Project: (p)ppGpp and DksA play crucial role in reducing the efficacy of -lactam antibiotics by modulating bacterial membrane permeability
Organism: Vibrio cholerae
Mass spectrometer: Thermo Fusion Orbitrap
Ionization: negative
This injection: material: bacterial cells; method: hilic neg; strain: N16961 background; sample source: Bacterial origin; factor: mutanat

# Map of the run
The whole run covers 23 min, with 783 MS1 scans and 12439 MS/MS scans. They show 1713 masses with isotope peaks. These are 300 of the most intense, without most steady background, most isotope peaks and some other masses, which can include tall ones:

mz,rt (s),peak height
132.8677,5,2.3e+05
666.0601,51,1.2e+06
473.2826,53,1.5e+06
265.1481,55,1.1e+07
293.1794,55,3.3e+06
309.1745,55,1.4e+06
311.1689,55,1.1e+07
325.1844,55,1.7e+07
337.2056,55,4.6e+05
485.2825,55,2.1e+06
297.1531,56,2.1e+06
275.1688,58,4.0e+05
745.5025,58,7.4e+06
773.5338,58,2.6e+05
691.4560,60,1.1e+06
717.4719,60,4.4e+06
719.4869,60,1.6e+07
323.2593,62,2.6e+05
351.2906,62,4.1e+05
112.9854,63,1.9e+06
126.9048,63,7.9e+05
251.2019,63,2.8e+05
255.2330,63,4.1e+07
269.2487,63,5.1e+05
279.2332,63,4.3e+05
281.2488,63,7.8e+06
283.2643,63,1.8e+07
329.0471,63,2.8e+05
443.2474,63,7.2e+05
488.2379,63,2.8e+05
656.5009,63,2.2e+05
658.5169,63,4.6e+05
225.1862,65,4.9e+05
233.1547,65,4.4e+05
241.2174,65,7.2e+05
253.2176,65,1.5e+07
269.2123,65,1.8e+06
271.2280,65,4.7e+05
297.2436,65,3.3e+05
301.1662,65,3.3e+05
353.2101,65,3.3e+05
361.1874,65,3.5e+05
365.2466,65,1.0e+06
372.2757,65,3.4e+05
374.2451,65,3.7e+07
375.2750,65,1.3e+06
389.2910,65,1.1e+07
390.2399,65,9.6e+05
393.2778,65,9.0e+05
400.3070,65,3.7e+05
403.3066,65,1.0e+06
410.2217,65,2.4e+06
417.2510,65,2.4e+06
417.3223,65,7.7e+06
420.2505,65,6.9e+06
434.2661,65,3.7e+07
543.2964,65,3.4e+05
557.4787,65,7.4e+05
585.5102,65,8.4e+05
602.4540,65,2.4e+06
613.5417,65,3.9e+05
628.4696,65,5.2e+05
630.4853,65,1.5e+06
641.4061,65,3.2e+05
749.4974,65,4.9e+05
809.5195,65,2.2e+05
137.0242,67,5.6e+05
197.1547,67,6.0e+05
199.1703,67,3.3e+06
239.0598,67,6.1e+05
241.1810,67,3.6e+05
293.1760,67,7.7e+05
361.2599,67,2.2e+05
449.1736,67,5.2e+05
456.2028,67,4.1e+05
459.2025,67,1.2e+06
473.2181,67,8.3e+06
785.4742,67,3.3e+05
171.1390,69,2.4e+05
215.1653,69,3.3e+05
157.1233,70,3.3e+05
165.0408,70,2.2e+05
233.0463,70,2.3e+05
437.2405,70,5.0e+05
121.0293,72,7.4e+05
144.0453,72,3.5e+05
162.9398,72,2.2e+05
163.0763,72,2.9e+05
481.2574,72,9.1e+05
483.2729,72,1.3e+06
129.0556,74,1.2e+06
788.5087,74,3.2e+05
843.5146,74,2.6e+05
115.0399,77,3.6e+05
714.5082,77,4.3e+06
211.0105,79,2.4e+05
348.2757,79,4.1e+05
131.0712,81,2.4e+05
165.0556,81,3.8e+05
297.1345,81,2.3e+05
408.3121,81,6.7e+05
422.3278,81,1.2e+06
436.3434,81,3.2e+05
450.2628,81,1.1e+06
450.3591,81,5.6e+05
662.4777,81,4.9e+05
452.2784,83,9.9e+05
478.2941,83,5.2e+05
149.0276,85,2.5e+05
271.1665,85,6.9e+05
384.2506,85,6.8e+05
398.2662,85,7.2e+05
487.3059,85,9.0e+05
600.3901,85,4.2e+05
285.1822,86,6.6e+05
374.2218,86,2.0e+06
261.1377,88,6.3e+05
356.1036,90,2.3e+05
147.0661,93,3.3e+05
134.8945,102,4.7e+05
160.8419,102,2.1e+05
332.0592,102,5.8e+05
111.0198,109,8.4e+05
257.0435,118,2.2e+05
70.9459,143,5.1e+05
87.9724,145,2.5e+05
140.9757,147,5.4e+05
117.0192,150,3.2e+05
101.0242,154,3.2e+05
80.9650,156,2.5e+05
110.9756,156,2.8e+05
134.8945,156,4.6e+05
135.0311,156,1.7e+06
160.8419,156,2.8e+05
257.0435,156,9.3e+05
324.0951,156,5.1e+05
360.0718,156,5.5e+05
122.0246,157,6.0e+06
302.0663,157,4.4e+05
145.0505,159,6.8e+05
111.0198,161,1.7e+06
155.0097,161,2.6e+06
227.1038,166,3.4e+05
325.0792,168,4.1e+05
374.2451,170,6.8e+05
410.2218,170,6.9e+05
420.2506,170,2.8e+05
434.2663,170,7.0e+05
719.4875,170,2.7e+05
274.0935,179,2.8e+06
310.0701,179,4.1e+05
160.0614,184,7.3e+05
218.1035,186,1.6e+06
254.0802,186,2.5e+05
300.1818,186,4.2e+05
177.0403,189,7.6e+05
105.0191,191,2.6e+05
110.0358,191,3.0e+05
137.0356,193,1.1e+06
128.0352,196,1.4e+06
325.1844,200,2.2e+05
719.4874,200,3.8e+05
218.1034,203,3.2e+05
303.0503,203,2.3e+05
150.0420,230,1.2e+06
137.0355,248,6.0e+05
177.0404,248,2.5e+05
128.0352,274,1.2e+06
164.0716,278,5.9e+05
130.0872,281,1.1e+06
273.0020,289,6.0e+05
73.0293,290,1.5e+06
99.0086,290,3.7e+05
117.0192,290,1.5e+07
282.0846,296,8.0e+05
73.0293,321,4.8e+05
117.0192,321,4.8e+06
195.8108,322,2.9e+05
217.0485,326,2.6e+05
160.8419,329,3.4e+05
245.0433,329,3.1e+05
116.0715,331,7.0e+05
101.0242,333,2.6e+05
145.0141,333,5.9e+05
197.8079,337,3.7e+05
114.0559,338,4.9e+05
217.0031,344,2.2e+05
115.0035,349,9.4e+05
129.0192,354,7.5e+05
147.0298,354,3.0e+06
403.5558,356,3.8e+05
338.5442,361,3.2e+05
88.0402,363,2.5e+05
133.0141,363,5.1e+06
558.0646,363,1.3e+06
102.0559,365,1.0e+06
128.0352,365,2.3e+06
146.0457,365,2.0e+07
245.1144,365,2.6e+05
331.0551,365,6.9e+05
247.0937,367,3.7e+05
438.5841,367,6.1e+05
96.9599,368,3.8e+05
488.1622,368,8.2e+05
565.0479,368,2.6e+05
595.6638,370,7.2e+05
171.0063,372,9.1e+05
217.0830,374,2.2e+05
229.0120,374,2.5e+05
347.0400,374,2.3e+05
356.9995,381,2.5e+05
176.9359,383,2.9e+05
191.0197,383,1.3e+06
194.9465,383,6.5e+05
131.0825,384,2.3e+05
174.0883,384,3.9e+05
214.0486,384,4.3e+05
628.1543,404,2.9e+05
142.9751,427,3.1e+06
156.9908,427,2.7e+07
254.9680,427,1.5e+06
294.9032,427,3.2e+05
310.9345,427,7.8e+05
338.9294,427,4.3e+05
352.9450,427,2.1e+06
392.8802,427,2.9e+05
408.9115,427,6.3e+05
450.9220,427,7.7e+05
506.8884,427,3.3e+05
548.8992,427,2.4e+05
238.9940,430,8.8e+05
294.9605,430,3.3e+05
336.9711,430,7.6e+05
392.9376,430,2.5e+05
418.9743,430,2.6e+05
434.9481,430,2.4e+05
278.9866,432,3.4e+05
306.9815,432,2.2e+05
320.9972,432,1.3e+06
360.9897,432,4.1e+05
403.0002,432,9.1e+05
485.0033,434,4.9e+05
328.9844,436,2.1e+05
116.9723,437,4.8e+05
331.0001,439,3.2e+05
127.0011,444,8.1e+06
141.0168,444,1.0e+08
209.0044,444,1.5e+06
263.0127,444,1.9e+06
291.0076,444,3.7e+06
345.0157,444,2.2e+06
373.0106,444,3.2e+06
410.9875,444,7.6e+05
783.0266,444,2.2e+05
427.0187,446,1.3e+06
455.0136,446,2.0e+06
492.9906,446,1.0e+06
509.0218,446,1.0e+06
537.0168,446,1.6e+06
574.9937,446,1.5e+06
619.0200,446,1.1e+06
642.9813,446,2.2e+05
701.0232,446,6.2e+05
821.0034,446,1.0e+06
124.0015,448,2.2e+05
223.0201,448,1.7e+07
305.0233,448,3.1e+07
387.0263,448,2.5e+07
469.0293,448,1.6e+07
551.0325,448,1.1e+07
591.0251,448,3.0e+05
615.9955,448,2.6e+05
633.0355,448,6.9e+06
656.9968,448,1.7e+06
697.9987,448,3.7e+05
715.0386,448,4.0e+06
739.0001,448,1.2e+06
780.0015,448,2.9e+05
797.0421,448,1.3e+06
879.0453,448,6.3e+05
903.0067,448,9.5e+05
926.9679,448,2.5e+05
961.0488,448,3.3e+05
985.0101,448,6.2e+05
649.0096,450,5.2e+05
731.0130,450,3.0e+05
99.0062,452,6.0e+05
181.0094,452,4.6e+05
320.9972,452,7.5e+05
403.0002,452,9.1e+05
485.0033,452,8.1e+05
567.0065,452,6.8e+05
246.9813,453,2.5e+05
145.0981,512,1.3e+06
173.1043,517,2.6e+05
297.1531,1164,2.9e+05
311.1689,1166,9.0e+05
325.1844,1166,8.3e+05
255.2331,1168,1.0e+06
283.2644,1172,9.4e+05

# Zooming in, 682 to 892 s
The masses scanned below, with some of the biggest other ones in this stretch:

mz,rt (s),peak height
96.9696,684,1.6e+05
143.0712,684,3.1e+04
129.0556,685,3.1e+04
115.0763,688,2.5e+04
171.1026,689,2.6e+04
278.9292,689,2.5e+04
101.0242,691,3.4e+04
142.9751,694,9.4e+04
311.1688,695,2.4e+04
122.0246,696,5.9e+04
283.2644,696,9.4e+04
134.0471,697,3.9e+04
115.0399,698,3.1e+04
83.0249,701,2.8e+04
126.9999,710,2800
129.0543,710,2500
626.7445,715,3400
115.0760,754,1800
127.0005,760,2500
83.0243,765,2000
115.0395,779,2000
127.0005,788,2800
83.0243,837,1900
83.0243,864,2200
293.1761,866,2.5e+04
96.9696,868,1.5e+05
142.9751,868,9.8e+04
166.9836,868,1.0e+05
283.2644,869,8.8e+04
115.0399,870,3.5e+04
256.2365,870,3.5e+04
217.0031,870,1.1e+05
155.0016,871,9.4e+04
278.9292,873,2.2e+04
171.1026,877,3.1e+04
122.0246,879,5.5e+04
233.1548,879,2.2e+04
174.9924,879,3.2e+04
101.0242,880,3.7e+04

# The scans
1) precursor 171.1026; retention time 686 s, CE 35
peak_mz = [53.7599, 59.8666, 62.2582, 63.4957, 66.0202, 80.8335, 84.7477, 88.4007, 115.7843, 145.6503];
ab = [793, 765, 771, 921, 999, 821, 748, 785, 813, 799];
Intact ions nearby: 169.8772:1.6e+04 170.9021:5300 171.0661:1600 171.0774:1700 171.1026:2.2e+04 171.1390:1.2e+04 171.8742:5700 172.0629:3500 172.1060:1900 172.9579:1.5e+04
Ion formula probably C9H15O3-. A better scan would help confirm this. Some main peaks are unassigned, so the spectrum may be mixed.

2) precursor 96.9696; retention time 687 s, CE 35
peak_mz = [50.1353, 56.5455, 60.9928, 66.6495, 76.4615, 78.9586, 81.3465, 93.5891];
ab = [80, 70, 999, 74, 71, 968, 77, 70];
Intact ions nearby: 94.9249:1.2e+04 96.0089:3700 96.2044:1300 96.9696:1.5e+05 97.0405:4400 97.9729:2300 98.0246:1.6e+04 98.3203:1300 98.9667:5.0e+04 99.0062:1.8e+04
Likely formula CH3ClO3 ([M-H]-, ion CH2ClO3-). A better scan would help confirm this.
Peaks: 60.9928: CHO3- (loss of HCl); 78.9586: CClO2- (loss of H2O)
Structure candidates, most likely first: chloromethanetriol, OC(O)(O)Cl as [M-H]-, p=0.28; Carbonic acid, O=C(O)O as [M+Cl]-, p=0.04; something else, p=0.68

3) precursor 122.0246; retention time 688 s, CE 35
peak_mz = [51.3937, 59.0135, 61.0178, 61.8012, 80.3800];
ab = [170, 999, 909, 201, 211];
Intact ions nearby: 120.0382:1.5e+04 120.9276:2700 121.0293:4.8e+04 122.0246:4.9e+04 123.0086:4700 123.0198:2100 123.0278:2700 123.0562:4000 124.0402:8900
Composition C6H4NO2-; not identified further. A better scan would help confirm this.

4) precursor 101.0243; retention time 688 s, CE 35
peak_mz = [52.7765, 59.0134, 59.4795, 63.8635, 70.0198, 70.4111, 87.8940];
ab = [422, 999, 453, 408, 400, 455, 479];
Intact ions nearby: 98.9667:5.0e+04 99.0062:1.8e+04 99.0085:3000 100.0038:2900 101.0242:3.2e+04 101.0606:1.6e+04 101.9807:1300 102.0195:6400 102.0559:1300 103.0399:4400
Composition C4H5O3-; not identified further. A better scan would help confirm this. Some main peaks are unassigned, so the spectrum may be mixed.

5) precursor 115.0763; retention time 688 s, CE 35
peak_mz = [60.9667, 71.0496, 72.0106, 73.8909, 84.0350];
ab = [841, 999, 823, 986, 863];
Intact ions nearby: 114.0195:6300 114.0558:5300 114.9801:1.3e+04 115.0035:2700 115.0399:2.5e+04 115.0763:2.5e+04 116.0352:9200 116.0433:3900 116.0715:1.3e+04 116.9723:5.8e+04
Composition C6H11O2-; not identified further. A better scan would help confirm this. Some main peaks are unassigned, so the spectrum may be mixed. The spectrum may be mixed.

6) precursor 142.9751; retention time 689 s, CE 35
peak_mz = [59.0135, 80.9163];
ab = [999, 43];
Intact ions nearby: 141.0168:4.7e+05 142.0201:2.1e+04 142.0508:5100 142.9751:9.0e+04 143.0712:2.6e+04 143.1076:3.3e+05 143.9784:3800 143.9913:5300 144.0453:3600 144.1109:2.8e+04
Ion formula probably C2H4ClO5-. Another ion of the same compound would help confirm this. The spectrum may be mixed.

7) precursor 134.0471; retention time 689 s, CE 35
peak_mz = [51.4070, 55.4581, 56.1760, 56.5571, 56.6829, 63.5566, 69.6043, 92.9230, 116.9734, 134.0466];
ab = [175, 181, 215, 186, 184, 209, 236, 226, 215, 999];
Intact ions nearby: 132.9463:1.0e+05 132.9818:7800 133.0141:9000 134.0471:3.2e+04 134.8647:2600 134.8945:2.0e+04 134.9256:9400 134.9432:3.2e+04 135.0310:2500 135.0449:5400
Ion formula probably C5H4N5-. A better scan would help confirm this. Some main peaks are unassigned, so the spectrum may be mixed.

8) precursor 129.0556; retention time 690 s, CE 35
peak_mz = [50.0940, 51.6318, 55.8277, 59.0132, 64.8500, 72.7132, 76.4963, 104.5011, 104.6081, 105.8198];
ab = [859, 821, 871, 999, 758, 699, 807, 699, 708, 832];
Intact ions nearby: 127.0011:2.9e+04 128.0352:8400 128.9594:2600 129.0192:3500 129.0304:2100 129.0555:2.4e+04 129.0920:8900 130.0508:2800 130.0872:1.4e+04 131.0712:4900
Composition C6H9O3-; not identified further. A better scan would help confirm this. Some main peaks are unassigned, so the spectrum may be mixed.

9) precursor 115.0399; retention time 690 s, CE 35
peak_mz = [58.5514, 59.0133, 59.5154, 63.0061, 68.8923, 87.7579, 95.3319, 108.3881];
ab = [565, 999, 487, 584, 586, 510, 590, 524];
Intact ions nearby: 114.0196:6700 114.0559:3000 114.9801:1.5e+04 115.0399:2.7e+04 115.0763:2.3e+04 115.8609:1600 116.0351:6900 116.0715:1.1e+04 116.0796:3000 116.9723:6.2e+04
Composition C5H7O3-; not identified further. A better scan would help confirm this. Some main peaks are unassigned, so the spectrum may be mixed. The spectrum may be mixed.

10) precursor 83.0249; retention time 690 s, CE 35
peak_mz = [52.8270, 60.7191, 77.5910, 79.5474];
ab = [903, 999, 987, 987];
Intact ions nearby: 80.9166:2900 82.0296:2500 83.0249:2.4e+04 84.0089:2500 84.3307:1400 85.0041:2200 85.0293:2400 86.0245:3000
Composition C3H3N2O-; not identified further. A better scan would help confirm this. Some main peaks are unassigned, so the spectrum may be mixed.

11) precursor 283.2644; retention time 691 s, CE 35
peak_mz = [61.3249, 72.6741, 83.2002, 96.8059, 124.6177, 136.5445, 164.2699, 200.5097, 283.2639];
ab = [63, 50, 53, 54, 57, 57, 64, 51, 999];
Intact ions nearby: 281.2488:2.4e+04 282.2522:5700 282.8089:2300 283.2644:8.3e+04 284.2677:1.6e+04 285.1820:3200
Composition C18H35O2-; not identified further. A better scan would help confirm this.

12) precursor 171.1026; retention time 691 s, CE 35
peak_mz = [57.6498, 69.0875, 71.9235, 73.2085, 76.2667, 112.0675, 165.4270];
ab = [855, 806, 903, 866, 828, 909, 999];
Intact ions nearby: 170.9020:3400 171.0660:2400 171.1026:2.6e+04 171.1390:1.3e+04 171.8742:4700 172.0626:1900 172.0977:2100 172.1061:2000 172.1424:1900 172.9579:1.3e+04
Ion formula probably C9H15O3-. A better scan would help confirm this. Some main peaks are unassigned, so the spectrum may be mixed.

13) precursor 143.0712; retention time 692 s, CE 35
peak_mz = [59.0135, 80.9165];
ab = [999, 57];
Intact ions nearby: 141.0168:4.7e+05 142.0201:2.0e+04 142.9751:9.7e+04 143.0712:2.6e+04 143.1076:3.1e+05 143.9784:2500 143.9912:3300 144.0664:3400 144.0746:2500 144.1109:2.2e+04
Likely formula C7H12O3 ([M-H]-, ion C7H11O3-). The spectrum may be mixed.
Peaks: 59.0135: C2H3O2- (loss of C5H8O)

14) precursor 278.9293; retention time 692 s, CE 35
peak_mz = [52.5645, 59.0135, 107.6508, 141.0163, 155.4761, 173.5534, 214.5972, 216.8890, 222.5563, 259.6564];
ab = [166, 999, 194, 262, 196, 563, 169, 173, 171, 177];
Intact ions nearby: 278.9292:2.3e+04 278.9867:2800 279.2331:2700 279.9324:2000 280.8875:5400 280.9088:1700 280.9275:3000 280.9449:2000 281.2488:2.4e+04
Probably not a sample metabolite as such: salt cluster ion, C4H6O8ClNaK-. A better scan would help confirm this.

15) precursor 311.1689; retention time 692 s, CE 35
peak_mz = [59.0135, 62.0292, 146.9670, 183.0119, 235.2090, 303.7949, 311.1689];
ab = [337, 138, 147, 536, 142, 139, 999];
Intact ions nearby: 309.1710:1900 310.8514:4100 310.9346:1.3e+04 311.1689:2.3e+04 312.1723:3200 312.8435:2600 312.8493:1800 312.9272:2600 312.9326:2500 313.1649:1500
Likely formula C17H28O3S ([M-H]-, ion C17H27O3S-). A better scan would help confirm this.
Peaks: 59.0135: C2H3O2-; 183.0119: C8H7O3S-; 311.1689: C17H27O3S- precursor
Structure candidates for C17H28O3S [M-H]-, most likely first: 4-undecan-3-ylbenzenesulfonic acid, CCCCCCCCC(CC)c1ccc(S(=O)(=O)O)cc1, p=0.05; C11-LAS, CCCCCCC(CCCC)c1ccc(S(=O)(=O)O)cc1, p=0.05; 4-undecan-4-ylbenzenesulfonic acid, CCCCCCCC(CCC)c1ccc(S(=O)(=O)O)cc1 (in silico), p=0.03; 4-undecylbenzenesulfonic acid, CCCCCCCCCCCc1ccc(S(=O)(=O)O)cc1, p=0.03; something else, p=0.84

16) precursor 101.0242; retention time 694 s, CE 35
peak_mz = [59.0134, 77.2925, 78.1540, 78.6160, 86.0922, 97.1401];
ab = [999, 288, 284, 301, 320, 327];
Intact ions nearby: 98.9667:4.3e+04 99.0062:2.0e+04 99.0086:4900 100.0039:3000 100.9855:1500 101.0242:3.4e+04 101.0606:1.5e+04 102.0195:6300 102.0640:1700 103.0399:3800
Composition C4H5O3-; not identified further. A better scan would help confirm this. Some main peaks are unassigned, so the spectrum may be mixed.

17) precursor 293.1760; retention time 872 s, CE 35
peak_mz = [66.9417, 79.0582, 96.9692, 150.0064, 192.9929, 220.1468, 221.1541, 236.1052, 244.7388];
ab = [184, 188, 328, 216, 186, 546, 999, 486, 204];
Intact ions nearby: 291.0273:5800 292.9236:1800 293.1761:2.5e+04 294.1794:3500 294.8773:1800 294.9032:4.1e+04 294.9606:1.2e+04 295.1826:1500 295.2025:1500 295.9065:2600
Composition C17H25O4-; not identified further. A better scan would help confirm this.
Peaks: 220.1468: C14H20O2-•; 221.1541: C14H21O2- (loss of C3H4O2); 236.1052: C13H16O4-•

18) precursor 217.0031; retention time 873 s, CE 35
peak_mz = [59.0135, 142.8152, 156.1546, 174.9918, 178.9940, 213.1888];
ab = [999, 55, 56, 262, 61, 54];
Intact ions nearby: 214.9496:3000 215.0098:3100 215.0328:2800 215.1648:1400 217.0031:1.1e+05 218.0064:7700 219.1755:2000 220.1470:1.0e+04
Mass differences fit C2H2O to 174.9918.

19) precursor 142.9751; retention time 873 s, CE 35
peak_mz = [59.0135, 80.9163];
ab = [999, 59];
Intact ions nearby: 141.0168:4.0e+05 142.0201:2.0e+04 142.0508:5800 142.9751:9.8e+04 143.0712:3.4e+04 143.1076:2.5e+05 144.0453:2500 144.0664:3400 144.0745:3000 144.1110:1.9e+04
Ion formula probably C2H4ClO5-. Another ion of the same compound would help confirm this. The spectrum may be mixed.

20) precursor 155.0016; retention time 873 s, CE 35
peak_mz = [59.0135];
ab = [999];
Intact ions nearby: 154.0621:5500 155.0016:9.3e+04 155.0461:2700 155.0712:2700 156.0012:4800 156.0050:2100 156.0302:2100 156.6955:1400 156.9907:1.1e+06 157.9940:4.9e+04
Ion formula probably C3H7O5S-. The call may need more than this one scan.
Peaks: 59.0135: C2H3O2- (loss of CH4O3S)
Structure candidates for C3H8O5S [M-H]-, most likely first: LLQ, O=S(=O)(O)CC(O)CO, p=0.45; 2,2-dihydroxypropane-1-sulfonic acid, CC(O)(O)CS(=O)(=O)O, p=0.03; something else, p=0.52

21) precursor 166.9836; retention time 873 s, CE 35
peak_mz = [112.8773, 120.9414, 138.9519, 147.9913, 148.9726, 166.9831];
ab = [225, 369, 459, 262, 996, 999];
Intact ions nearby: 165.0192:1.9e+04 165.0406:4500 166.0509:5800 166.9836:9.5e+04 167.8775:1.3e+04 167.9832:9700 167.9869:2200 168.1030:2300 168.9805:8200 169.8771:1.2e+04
Likely inorganic or metal-containing ion.

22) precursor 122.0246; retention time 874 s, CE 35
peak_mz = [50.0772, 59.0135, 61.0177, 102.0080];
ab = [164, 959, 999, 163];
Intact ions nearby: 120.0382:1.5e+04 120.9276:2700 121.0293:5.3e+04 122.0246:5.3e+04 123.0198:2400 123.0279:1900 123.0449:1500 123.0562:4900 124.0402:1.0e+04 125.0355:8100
Composition C6H4NO2-; not identified further. A better scan would help confirm this.

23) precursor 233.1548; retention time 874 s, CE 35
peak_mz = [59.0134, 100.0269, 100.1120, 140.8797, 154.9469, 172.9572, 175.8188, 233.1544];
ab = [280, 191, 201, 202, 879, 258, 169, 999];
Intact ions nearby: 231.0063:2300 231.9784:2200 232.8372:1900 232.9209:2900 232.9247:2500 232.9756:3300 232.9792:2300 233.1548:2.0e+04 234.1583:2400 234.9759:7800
Composition C15H21O2-; not identified further. A better scan would help confirm this. Some main peaks are unassigned, so the spectrum may be mixed.

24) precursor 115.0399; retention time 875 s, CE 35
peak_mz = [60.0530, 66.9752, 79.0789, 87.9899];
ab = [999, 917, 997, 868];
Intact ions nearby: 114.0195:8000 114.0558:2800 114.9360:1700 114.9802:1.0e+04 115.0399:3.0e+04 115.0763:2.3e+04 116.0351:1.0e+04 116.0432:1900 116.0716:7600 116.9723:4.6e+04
Ion formula probably C5H7O3-. A better scan would help confirm this. Some main peaks are unassigned, so the spectrum may be mixed. The spectrum may be mixed.

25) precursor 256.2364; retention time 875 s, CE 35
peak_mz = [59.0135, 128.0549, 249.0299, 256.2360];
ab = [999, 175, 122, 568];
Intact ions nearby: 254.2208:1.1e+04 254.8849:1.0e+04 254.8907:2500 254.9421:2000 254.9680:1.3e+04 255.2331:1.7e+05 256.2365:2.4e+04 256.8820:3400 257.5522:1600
Likely formula C16H32O2 ([M-H]-, ion C16H31O2-). The selected precursor is its M+1 isotope peak.

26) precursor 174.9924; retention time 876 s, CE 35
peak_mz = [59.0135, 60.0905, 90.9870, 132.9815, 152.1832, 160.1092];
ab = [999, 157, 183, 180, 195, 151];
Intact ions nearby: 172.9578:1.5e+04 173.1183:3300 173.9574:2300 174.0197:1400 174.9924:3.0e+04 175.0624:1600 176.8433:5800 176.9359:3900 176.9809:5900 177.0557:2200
Mass differences fit C2H2O to 132.9815.

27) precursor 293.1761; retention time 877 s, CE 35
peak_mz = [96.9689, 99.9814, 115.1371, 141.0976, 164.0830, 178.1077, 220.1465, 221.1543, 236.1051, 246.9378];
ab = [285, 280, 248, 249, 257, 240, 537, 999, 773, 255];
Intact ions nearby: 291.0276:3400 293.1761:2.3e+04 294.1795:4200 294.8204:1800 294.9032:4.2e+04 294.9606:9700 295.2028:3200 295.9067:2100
Composition C17H25O4-; not identified further. A better scan would help confirm this.
Peaks: 164.0830: C10H12O2-•; 220.1465: C14H20O2-•; 221.1543: C14H21O2- (loss of C3H4O2); 236.1051: C13H16O4-•

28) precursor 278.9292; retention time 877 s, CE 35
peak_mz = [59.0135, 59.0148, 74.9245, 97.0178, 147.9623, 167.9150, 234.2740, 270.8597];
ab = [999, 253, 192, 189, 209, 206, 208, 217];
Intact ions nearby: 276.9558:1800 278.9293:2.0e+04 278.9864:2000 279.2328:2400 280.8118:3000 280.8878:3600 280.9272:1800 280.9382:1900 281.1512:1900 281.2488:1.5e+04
Probably not a sample metabolite as such: salt cluster ion, C4H6O8ClNaK-. A better scan would help confirm this.

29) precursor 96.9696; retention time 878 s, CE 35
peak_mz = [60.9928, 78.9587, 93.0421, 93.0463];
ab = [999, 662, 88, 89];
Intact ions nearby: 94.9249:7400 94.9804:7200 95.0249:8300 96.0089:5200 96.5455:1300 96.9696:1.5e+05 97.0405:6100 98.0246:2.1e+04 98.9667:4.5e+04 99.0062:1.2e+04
Likely formula CH3ClO3 ([M-H]-, ion CH2ClO3-). A better scan would help confirm this.
Peaks: 60.9928: CHO3- (loss of HCl); 78.9587: CClO2- (loss of H2O)
Structure candidates, most likely first: chloromethanetriol, OC(O)(O)Cl as [M-H]-, p=0.28; Carbonic acid, O=C(O)O as [M+Cl]-, p=0.06; something else, p=0.66

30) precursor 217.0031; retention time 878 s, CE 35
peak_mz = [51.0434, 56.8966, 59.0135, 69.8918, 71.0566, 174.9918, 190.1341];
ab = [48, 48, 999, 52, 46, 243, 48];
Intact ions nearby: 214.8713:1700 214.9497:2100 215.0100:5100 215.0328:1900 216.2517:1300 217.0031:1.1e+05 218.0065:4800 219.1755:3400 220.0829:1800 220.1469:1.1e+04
Mass differences fit C2H2O to 174.9918. Ranked ion formulas (unconfirmed): C4H11O6P2- 0.09.

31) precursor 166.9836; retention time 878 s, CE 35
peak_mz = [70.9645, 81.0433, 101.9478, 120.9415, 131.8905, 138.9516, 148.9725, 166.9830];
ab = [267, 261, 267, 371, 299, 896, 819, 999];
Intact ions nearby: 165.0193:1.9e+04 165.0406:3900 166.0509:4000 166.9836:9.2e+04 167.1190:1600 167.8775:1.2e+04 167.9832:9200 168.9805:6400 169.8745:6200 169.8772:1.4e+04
Likely inorganic or metal-containing ion. A better scan would help confirm this.

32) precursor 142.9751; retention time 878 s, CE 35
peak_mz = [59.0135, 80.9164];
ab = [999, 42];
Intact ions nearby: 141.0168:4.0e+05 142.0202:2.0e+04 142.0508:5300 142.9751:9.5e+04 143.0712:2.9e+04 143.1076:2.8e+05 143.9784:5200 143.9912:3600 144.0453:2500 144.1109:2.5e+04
Ion formula probably C2H4ClO5-. Another ion of the same compound would help confirm this. The spectrum may be mixed.

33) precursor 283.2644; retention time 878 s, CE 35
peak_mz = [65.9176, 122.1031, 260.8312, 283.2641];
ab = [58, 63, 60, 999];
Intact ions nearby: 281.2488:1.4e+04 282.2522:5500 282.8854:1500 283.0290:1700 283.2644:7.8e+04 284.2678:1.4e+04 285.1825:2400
Ion formula probably C18H35O2-.

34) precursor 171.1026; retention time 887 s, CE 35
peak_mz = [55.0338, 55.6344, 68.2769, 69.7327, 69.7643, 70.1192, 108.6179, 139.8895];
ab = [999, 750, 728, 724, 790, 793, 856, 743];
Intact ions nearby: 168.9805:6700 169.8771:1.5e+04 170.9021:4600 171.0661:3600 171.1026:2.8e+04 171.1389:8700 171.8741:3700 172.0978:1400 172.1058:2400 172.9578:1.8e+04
Ion formula probably C9H15O3-. A better scan would help confirm this. Some main peaks are unassigned, so the spectrum may be mixed.

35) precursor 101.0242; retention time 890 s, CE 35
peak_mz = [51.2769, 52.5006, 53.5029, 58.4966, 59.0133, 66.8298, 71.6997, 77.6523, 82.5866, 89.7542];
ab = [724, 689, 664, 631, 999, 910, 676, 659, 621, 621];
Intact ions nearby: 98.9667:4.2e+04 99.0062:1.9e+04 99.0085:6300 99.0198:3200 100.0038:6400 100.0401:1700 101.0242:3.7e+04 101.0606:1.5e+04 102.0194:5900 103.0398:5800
Composition C4H5O3-; not identified further. A better scan would help confirm this. Some main peaks are unassigned, so the spectrum may be mixed.

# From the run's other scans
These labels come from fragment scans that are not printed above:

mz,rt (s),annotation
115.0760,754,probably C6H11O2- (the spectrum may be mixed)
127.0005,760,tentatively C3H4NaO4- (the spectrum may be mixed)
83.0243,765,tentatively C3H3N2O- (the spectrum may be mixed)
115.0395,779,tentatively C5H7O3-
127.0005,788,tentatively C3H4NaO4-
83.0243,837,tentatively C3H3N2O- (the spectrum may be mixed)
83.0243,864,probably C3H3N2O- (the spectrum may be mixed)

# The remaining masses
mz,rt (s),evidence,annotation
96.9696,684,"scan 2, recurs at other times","probably CH3ClO3 [M-H]- (perhaps background, or a peak's tail)"
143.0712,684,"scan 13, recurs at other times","probably C7H12O3 [M-H]- (the spectrum may be mixed) (perhaps background, or a peak's tail)"
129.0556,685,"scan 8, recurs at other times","probably C6H9O3- (the spectrum may be mixed) (perhaps background, or a peak's tail)"
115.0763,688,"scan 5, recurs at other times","probably C6H11O2- (the spectrum may be mixed) (perhaps background, or a peak's tail)"
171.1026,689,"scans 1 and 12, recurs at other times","tentatively C9H15O3- (the spectrum may be mixed) (perhaps background, or a peak's tail)"
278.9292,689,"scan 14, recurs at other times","probably a salt cluster ion (perhaps background, or a peak's tail)"
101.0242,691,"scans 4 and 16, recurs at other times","probably C4H5O3- (the spectrum may be mixed) (perhaps background, or a peak's tail)"
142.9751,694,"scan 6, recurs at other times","tentatively C2H4ClO5- (the spectrum may be mixed) (perhaps background, or a peak's tail)"
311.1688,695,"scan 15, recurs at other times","probably C17H28O3S [M-H]- (perhaps background, or a peak's tail)"
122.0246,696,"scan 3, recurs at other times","probably C6H4NO2- (perhaps background, or a peak's tail)"
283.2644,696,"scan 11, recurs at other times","probably C18H35O2- (perhaps background, or a peak's tail)"
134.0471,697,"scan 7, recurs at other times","tentatively C5H4N5- (the spectrum may be mixed) (perhaps background, or a peak's tail)"
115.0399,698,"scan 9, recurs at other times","probably C5H7O3- (the spectrum may be mixed) (perhaps background, or a peak's tail)"
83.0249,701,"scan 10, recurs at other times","probably C3H3N2O- (the spectrum may be mixed) (perhaps background, or a peak's tail)"
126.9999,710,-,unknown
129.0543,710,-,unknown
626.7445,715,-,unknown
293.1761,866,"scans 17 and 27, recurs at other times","probably C17H25O4- (perhaps background, or a peak's tail)"
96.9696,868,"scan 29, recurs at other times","probably CH3ClO3 [M-H]- (perhaps background, or a peak's tail)"
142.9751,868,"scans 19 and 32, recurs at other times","tentatively C2H4ClO5- (the spectrum may be mixed) (perhaps background, or a peak's tail)"
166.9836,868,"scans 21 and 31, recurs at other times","probably an inorganic or metal-containing ion (perhaps background, or a peak's tail)"
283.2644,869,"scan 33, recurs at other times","tentatively C18H35O2- (perhaps background, or a peak's tail)"
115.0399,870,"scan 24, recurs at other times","tentatively C5H7O3- (the spectrum may be mixed) (perhaps background, or a peak's tail)"
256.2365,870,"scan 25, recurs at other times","perhaps an isotope peak of C16H31O2- (perhaps background, or a peak's tail)"
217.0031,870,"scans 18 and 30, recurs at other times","unknown (perhaps background, or a peak's tail)"
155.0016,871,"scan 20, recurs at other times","tentatively C3H7O5S- (perhaps background, or a peak's tail)"
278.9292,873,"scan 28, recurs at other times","probably a salt cluster ion (perhaps background, or a peak's tail)"
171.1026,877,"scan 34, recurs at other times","tentatively C9H15O3- (the spectrum may be mixed) (perhaps background, or a peak's tail)"
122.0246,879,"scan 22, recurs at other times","probably C6H4NO2- (perhaps background, or a peak's tail)"
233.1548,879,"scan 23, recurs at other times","probably C15H21O2- (the spectrum may be mixed) (perhaps background, or a peak's tail)"
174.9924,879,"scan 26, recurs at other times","unknown (perhaps background, or a peak's tail)"
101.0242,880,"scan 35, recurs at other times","probably C4H5O3- (the spectrum may be mixed) (perhaps background, or a peak's tail)"